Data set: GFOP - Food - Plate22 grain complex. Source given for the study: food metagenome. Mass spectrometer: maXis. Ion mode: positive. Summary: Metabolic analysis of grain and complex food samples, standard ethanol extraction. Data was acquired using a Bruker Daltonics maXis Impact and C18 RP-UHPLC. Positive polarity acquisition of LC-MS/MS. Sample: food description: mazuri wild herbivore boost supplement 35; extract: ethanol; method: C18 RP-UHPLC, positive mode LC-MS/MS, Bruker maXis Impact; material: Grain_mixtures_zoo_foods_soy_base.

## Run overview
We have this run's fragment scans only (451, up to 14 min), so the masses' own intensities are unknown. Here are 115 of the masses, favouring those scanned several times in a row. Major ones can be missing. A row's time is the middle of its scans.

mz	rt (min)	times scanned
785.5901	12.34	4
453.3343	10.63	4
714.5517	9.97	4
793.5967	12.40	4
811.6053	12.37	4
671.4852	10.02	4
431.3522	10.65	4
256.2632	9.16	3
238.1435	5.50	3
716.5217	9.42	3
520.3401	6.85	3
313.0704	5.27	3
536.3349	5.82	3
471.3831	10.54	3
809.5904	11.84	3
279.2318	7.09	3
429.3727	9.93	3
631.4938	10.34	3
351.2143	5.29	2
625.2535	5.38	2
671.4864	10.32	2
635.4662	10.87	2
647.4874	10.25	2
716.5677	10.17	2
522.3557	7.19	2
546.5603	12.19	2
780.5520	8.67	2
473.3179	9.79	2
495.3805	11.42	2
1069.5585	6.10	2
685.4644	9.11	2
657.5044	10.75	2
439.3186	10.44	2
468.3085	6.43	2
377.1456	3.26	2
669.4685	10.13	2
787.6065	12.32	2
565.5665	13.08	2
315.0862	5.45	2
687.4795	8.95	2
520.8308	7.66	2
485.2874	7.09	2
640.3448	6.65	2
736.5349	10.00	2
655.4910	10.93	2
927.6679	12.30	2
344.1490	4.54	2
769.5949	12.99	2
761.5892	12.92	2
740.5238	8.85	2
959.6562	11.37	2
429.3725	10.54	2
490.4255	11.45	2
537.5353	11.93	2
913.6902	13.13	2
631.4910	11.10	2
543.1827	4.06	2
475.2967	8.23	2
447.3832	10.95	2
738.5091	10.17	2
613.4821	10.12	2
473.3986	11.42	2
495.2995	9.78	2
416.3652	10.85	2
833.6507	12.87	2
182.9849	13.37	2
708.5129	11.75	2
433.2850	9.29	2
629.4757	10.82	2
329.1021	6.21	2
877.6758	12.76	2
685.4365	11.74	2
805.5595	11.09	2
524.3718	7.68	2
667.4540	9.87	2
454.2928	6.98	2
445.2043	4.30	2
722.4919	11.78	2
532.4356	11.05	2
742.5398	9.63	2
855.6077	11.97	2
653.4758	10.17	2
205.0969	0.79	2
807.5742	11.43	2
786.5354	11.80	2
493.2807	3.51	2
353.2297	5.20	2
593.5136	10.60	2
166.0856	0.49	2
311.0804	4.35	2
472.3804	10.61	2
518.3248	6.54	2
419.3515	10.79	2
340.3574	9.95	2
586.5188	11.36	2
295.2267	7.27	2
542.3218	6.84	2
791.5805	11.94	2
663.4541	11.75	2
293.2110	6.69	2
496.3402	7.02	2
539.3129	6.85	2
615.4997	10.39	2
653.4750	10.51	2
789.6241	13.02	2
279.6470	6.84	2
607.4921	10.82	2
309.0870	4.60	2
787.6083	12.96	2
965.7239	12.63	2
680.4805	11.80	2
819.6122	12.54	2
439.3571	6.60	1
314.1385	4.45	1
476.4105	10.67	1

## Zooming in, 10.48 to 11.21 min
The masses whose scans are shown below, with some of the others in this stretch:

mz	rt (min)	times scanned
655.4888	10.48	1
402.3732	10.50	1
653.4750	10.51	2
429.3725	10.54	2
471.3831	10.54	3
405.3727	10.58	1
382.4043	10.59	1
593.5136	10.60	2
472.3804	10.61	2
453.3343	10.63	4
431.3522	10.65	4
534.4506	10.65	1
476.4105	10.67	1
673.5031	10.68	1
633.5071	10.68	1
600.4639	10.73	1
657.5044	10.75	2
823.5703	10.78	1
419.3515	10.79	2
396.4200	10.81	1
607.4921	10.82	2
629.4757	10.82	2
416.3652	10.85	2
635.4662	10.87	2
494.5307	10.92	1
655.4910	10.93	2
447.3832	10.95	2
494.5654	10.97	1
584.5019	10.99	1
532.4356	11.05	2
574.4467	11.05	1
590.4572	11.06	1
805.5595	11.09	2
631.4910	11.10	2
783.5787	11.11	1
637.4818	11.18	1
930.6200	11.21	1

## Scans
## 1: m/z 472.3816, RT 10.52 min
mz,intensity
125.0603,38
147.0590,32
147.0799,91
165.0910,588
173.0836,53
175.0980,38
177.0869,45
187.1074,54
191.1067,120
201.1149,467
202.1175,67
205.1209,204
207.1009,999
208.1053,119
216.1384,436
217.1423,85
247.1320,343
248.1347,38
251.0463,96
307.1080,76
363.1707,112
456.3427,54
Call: Tentative formulas, best first: C27H54NO3S+ 0.64. If right, neutral C27H53NO3S, [M+H]+. Assuming C27H54NO3S+: assigned ions: 205.1209 C13H17O2+, 191.1067 C12H15O2+, 165.0910 C10H13O2+, 147.0799 C10H11O+.

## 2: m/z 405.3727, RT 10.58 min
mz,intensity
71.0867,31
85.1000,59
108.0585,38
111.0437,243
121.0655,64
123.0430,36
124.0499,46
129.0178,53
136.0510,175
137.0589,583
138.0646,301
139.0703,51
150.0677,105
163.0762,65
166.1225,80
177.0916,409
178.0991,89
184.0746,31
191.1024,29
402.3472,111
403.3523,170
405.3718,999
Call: Tentative composition C27H49O2+. This scan alone may not settle the call.

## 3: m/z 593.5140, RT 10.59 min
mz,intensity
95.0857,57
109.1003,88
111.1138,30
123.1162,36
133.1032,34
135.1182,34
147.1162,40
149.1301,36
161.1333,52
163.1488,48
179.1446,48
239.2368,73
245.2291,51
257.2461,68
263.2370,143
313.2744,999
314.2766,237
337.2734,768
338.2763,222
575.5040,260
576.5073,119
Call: Tentative composition C37H69O5+.
Annotated peaks: m/z 575.5040 C37H67O4+; m/z 337.2734 C21H37O3+; m/z 313.2744 C19H37O3+; m/z 263.2370 C18H31O+; m/z 257.2461 C16H33O2+; m/z 239.2368 C16H31O+; m/z 163.1488 C12H19+; m/z 147.1162 C11H15+; m/z 109.1003 C8H13+; m/z 95.0857 C7H11+

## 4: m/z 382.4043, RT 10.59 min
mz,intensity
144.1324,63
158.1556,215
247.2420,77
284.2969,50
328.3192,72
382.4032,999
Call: Ion formula C25H52NO+; adduct and structure open. This scan alone may not settle the call.

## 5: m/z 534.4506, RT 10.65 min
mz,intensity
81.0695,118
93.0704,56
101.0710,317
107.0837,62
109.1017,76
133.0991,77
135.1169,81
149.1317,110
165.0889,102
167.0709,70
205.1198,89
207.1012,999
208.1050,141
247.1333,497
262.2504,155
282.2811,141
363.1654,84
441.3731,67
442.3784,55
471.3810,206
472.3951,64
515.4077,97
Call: Tentative composition C33H60NO4+. Confidence 0.52.
Annotated peaks: m/z 471.3810 C31H51O3+; m/z 441.3731 C30H49O2+; m/z 247.1333 C15H19O3+; m/z 207.1012 C12H15O3+; m/z 167.0709 C9H11O3+; m/z 149.1317 C11H17+; m/z 135.1169 C10H15+; m/z 109.1017 C8H13+; m/z 93.0704 C7H9+; m/z 81.0695 C6H9+

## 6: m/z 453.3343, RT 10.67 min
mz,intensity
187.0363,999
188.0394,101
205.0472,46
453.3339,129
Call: Tentative composition C28H46NaO3+. Confidence 0.58.
Annotated peaks: m/z 453.3339 C28H46NaO3+ precursor; m/z 187.0363 C9H8NaO3+
Ranked candidates for C28H46O3 [M+Na]+: 11% Cc1c(O)cc2c(c1C=O)OC(C)(CCCC(C)CCCC(C)CCCC(C)C)CC2; 10% Cc1cc(O)c(C=O)c2c1OC(C)(CCCC(C)CCCC(C)CCCC(C)C)CC2; 6% CC(=O)c1c(O)ccc2c1OC(C)(CCCC(C)CCCC(C)CCCC(C)C)CC2; 4% CC(=O)c1cc2c(cc1O)OC(C)(CCCC(C)CCCC(C)CCCC(C)C)CC2; 69% something else

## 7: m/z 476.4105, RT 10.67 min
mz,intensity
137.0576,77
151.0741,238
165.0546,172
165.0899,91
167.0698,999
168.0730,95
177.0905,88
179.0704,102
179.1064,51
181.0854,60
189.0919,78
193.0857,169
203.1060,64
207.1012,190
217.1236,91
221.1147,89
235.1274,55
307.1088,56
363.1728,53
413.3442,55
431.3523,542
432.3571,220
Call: Tentative formulas, best first: C30H54NO3+ 0.70. If right, neutral C30H53NO3, [M+H]+. Assuming C30H54NO3+: peaks explained: 431.3523 C28H47O3+, 207.1012 C12H15O3+, 203.1060 C13H15O2+, 193.0857 C11H13O3+, 181.0854 C10H13O3+, 179.1064 C11H15O2+, 179.0704 C10H11O3+, 177.0905 C11H13O2+, 167.0698 C9H11O3+, 165.0899 C10H13O2+, 165.0546 C9H9O3+, 151.0741 C9H11O2+. Precursor loses C2H7N to 431.3523.

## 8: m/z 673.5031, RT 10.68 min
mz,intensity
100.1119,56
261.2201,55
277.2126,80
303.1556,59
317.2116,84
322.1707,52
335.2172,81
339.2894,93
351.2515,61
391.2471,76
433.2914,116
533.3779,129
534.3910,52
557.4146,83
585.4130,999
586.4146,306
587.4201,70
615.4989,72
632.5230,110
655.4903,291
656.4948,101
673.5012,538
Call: Tentative composition C39H70NaO7+. Confidence 0.54.
Annotated peaks: m/z 673.5012 C39H70NaO7+ precursor; m/z 655.4903 C39H68NaO6+; m/z 615.4989 C39H67O5+; m/z 585.4130 C34H58NaO6+; m/z 557.4146 C33H58NaO5+; m/z 533.3779 C30H54NaO6+; m/z 433.2914 C24H42NaO5+; m/z 391.2471 C23H35O5+; m/z 339.2894 C21H39O3+; m/z 335.2172 C18H32NaO4+; m/z 317.2116 C20H29O3+; m/z 303.1556 C16H24NaO4+; m/z 277.2126 C16H30NaO2+; m/z 261.2201 C18H29O+
Ranked candidates for C39H70O7 [M+Na]+: 8% CCCCCCCCC1OC1CCCCCCCC(=O)OCCCOC(=O)CCCCCCCC1OC1CC1OC1CCCCC; 92% something else

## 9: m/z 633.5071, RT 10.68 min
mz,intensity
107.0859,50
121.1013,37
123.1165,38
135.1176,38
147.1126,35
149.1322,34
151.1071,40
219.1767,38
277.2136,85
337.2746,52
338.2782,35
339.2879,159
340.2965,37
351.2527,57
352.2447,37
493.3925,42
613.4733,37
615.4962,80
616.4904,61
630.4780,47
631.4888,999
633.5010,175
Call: Tentative composition C37H70NaO6+. This scan alone may not settle the call.

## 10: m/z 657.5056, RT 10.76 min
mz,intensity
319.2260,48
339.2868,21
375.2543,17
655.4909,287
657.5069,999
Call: Ion formula C39H70NaO6+; adduct and structure open.

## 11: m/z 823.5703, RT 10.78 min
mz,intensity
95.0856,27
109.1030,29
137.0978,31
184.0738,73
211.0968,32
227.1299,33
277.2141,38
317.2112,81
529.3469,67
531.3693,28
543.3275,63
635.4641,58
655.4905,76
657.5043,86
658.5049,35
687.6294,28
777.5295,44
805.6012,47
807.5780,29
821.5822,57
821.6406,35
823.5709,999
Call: Precursor loses C2H6O to 777.5295. Small ions: 95.0856 C7H11+.

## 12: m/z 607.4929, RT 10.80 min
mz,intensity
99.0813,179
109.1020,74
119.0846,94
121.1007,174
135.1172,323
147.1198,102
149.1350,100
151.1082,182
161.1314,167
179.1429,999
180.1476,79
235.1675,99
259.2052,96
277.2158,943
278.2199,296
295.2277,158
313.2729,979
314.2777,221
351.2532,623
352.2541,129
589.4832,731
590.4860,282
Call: Tentative composition C37H67O6+.
Annotated peaks: m/z 589.4832 C37H65O5+; m/z 351.2532 C21H35O4+; m/z 313.2729 C19H37O3+; m/z 295.2277 C18H31O3+; m/z 277.2158 C18H29O2+; m/z 259.2052 C18H27O+; m/z 235.1675 C15H23O2+; m/z 179.1429 C12H19O+; m/z 161.1314 C12H17+; m/z 135.1172 C10H15+; m/z 121.1007 C9H13+; m/z 119.0846 C9H11+

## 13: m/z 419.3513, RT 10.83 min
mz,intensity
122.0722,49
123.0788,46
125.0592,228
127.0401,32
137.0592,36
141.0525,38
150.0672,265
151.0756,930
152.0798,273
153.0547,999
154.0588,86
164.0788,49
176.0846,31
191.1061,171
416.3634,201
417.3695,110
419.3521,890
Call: Likely formula C27H46O3 ([M+H]+, ion C27H47O3+). This scan alone may not settle the call. Confidence 0.85.
Annotated peaks: m/z 419.3521 C27H47O3+ precursor; m/z 191.1061 C12H15O2+; m/z 153.0547 C8H9O3+; m/z 151.0756 C9H11O2+; m/z 150.0672 C9H10O2+•; m/z 125.0592 C7H9O2+
Ranked candidates for C27H46O3 [M+H]+: 7% CCCCCCCCCCCCCCCCCCCCC1=CC(=O)C=C(OC)C1=O (in silico); 3% COc1c(O)cc(O)cc1CCC(C)CCCC(C)CCCC(C)CCC=C(C)C; 90% something else

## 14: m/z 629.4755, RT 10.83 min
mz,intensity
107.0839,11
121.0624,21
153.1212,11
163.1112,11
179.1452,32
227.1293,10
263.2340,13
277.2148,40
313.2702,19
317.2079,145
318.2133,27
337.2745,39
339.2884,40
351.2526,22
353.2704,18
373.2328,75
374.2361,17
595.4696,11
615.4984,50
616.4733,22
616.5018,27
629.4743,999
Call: Tentative composition C37H66NaO6+.
Annotated peaks: m/z 629.4743 C37H66NaO6+ precursor; m/z 373.2328 C21H34NaO4+; m/z 351.2526 C21H35O4+; m/z 339.2884 C21H39O3+; m/z 337.2745 C21H37O3+; m/z 317.2079 C18H30NaO3+; m/z 277.2148 C18H29O2+; m/z 263.2340 C16H32NaO+; m/z 163.1112 C11H15O+; m/z 121.0624 C6H10NaO+

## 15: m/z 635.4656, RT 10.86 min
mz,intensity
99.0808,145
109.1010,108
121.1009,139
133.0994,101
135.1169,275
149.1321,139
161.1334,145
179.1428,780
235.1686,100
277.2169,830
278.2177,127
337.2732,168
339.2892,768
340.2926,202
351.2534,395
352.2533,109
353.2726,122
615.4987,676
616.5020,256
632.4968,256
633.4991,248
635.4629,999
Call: Small ions: 149.1321 C11H17+, 135.1169 C10H15+, 121.1009 C9H13+, 109.1010 C8H13+, 99.0808 C6H11O+.

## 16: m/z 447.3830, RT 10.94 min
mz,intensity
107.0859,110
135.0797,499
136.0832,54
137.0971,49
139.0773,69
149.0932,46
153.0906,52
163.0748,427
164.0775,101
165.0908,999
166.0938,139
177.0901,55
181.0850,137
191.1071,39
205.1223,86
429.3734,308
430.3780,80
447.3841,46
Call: Ion formula C29H51O3+; adduct and structure open. Confidence 1.00.
Annotated peaks: m/z 447.3841 C29H51O3+ precursor; m/z 429.3734 C29H49O2+; m/z 205.1223 C13H17O2+; m/z 181.0850 C10H13O3+; m/z 177.0901 C11H13O2+; m/z 165.0908 C10H13O2+; m/z 163.0748 C10H11O2+; m/z 153.0906 C9H13O2+; m/z 135.0797 C9H11O+; m/z 107.0859 C8H11+

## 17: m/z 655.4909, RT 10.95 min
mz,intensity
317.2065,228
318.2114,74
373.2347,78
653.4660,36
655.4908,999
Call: Tentative composition C39H68NaO6+.
Annotated peaks: m/z 655.4908 C39H68NaO6+ precursor; m/z 317.2065 C18H30NaO3+

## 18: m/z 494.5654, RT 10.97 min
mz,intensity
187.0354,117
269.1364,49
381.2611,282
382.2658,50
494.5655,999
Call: Tentative composition C34H72N+.

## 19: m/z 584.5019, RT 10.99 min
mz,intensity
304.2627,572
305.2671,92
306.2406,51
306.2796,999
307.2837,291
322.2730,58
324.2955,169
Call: Likely formula C38H65NO3 ([M+H]+, ion C38H66NO3+). Confidence 0.84. Likely class: Fatty Acyls.
Annotated peaks: m/z 322.2730 C20H36NO2+; m/z 306.2796 C20H36NO+; m/z 306.2406 C19H32NO2+; m/z 304.2627 C20H34NO+
Ranked candidates for C38H65NO3 [M+H]+: 11% CCC=CCC=CCC=CCCCCCCCC(=O)NCCOC(=O)CCCCCCCC=CCC=CCCCCC (in silico); 89% something else

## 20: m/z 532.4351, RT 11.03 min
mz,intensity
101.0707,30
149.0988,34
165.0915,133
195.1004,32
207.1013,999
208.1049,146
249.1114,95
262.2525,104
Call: Likely formula C33H54O4 ([M+NH4]+, ion C33H58NO4+). Confidence 0.95.
Annotated peaks: m/z 262.2525 C18H32N+; m/z 249.1114 C14H17O4+; m/z 207.1013 C12H15O3+; m/z 165.0915 C10H13O2+
Ranked candidates for C33H54O4 [M+NH4]+: 11% C=C(CCCC(C)CCCC(C)CCCC(C)C)CCc1c(C)c(OC(C)=O)c(C)c(C)c1OC(C)=O (in silico); 6% CCCCCCCCCCCCCCCCC(C)=CCc1c(C)c(OC(C)=O)c(C)c(C)c1OC(C)=O; 83% something else

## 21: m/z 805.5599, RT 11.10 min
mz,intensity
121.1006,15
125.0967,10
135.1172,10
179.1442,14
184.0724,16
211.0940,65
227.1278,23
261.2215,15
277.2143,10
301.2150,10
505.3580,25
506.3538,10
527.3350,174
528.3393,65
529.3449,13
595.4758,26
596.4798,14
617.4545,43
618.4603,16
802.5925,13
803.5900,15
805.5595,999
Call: Small ions: 135.1172 C10H15+, 125.0967 C8H13O+, 121.1006 C9H13+.

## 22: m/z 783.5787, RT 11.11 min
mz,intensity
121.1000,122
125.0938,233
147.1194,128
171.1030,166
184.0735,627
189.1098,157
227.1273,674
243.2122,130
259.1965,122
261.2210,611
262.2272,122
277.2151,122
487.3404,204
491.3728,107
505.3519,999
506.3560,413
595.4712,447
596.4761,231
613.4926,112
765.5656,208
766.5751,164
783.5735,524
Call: Precursor loses H2O to 765.5656.

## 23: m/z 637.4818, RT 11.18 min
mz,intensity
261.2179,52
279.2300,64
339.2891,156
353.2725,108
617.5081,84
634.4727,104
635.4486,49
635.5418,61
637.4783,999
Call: Tentative composition C39H66NaO5+. This ion alone may not settle the call.

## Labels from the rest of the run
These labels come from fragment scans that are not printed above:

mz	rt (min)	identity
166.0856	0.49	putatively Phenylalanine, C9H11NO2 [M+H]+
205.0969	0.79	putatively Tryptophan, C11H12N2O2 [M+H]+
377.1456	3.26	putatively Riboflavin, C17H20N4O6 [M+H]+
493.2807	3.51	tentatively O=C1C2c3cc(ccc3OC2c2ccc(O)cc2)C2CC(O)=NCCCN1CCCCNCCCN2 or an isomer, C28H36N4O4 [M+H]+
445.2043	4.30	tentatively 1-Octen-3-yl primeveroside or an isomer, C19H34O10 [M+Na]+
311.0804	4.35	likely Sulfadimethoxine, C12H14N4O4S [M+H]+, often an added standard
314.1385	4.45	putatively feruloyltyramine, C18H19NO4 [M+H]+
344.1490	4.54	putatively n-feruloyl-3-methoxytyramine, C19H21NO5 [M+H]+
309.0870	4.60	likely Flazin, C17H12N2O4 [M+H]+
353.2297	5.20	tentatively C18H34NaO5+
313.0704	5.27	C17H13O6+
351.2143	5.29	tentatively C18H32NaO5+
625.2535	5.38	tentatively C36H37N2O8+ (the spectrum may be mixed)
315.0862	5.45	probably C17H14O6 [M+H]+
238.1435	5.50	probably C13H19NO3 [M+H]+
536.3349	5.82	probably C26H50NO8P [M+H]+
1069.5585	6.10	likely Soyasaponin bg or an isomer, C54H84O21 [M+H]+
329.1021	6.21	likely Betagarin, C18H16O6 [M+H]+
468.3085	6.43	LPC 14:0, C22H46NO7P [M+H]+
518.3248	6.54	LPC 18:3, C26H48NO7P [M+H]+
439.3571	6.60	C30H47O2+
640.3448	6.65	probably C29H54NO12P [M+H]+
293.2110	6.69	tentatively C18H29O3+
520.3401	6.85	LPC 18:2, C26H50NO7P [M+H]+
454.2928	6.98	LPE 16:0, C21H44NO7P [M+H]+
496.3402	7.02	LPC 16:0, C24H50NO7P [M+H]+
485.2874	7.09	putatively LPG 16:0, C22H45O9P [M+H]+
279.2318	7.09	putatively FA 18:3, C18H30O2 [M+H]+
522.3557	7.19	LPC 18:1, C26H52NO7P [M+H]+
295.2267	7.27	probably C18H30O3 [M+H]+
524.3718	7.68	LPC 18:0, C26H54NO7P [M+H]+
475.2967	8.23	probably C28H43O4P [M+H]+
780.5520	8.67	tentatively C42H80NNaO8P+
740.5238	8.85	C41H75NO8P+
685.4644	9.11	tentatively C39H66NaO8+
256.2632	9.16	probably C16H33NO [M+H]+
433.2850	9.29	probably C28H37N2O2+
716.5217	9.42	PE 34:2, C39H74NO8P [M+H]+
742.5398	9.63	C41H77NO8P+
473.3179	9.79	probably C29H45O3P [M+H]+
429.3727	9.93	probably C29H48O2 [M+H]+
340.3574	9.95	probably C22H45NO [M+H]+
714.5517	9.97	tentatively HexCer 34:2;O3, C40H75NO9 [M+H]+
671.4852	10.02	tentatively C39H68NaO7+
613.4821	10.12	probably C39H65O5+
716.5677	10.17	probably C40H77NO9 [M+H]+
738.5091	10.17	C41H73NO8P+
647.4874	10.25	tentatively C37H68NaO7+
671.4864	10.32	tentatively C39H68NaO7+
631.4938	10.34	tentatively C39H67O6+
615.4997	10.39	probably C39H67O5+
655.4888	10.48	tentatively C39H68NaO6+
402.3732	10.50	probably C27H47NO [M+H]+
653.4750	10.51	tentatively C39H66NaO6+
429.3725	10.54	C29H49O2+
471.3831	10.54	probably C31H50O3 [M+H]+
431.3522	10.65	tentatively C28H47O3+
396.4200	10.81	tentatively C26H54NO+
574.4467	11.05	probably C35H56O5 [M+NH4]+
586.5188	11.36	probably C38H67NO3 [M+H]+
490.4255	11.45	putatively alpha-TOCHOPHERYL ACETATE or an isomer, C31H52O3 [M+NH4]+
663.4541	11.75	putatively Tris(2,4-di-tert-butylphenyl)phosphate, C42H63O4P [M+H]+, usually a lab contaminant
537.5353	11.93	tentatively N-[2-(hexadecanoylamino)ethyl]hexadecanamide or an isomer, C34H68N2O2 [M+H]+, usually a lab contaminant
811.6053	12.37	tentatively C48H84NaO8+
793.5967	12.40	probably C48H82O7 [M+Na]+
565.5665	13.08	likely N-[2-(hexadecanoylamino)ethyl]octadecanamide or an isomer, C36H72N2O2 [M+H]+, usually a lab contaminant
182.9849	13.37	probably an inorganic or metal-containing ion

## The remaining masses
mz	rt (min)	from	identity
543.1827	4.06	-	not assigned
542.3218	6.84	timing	probably [M+Na]+ of the molecule that gives 520.3401 (LPC 18:2)
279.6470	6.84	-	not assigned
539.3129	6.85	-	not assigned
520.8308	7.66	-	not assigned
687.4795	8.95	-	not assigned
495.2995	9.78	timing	probably [M+Na]+ of the molecule that gives 473.3179 (C29H45O3P)
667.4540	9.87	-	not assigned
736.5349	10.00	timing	probably [M+Na]+ of the molecule that gives 714.5517 (tentatively HexCer 34:2;O3)
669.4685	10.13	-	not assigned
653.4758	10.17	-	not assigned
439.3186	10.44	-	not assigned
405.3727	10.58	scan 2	tentatively C27H49O2+
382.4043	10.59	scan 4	probably C25H52NO+
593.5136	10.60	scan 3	tentatively C37H69O5+
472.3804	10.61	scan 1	not assigned
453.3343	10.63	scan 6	tentatively C28H46NaO3+
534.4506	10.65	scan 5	tentatively C33H60NO4+
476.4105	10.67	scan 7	not assigned
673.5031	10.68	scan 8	tentatively C39H70NaO7+
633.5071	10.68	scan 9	tentatively C37H70NaO6+
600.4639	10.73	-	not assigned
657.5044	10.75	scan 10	probably C39H70NaO6+
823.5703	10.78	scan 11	not assigned
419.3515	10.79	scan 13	probably C27H46O3 [M+H]+
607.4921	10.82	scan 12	tentatively C37H67O6+
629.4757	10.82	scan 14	tentatively C37H66NaO6+
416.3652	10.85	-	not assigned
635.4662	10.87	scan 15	not assigned
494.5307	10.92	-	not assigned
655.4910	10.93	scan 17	tentatively C39H68NaO6+
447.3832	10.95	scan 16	C29H51O3+
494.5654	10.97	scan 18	tentatively C34H72N+
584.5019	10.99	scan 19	probably C38H65NO3 [M+H]+
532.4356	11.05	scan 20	probably C33H54O4 [M+NH4]+
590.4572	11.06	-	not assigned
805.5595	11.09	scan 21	not assigned
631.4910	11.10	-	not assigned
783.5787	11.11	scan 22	not assigned
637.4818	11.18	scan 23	tentatively C39H66NaO5+
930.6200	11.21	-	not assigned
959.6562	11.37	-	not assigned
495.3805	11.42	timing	probably [M+Na]+ of the molecule that gives 490.4255 (putatively alpha-TOCHOPHERYL ACETATE or an isomer)
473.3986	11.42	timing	probably [M+H]+ of the molecule that gives 490.4255 (putatively alpha-TOCHOPHERYL ACETATE or an isomer)
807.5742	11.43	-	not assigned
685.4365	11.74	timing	probably [M+Na]+ of the molecule that gives 663.4541 (putatively Tris(2,4-di-tert-butylphenyl)phosphate), usually a lab contaminant
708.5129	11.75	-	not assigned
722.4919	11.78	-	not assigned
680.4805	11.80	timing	probably [M+NH4]+ of the molecule that gives 663.4541 (putatively Tris(2,4-di-tert-butylphenyl)phosphate), usually a lab contaminant
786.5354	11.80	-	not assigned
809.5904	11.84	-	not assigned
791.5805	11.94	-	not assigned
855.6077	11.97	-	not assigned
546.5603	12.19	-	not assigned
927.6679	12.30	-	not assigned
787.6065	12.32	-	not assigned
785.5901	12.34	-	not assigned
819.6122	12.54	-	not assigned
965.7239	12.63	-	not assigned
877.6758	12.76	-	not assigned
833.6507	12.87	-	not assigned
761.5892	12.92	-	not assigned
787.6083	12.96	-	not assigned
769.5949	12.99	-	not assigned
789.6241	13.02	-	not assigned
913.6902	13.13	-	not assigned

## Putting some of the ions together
- At 6.85 min, 2 masses probably come from one molecule, LPC 18:2 (C26H50NO7P): 520.3401 [M+H]+ and 542.3218 [M+Na]+.
- At 9.79 min, 2 masses probably come from one molecule, C29H45O3P: 473.3179 [M+H]+ and 495.2995 [M+Na]+.
- At 9.97 min, 2 masses probably come from one molecule, tentatively HexCer 34:2;O3 (C40H75NO9): 714.5517 [M+H]+ and 736.5349 [M+Na]+.
- At 11.45 min, 3 masses probably come from one molecule, putatively alpha-TOCHOPHERYL ACETATE or an isomer (C31H52O3): 490.4255 [M+NH4]+, 473.3986 [M+H]+ and 495.3805 [M+Na]+.
- At 11.75 min, 3 masses probably come from one molecule, putatively Tris(2,4-di-tert-butylphenyl)phosphate (C42H63O4P), usually a lab contaminant: 663.4541 [M+H]+, 685.4365 [M+Na]+ and 680.4805 [M+NH4]+.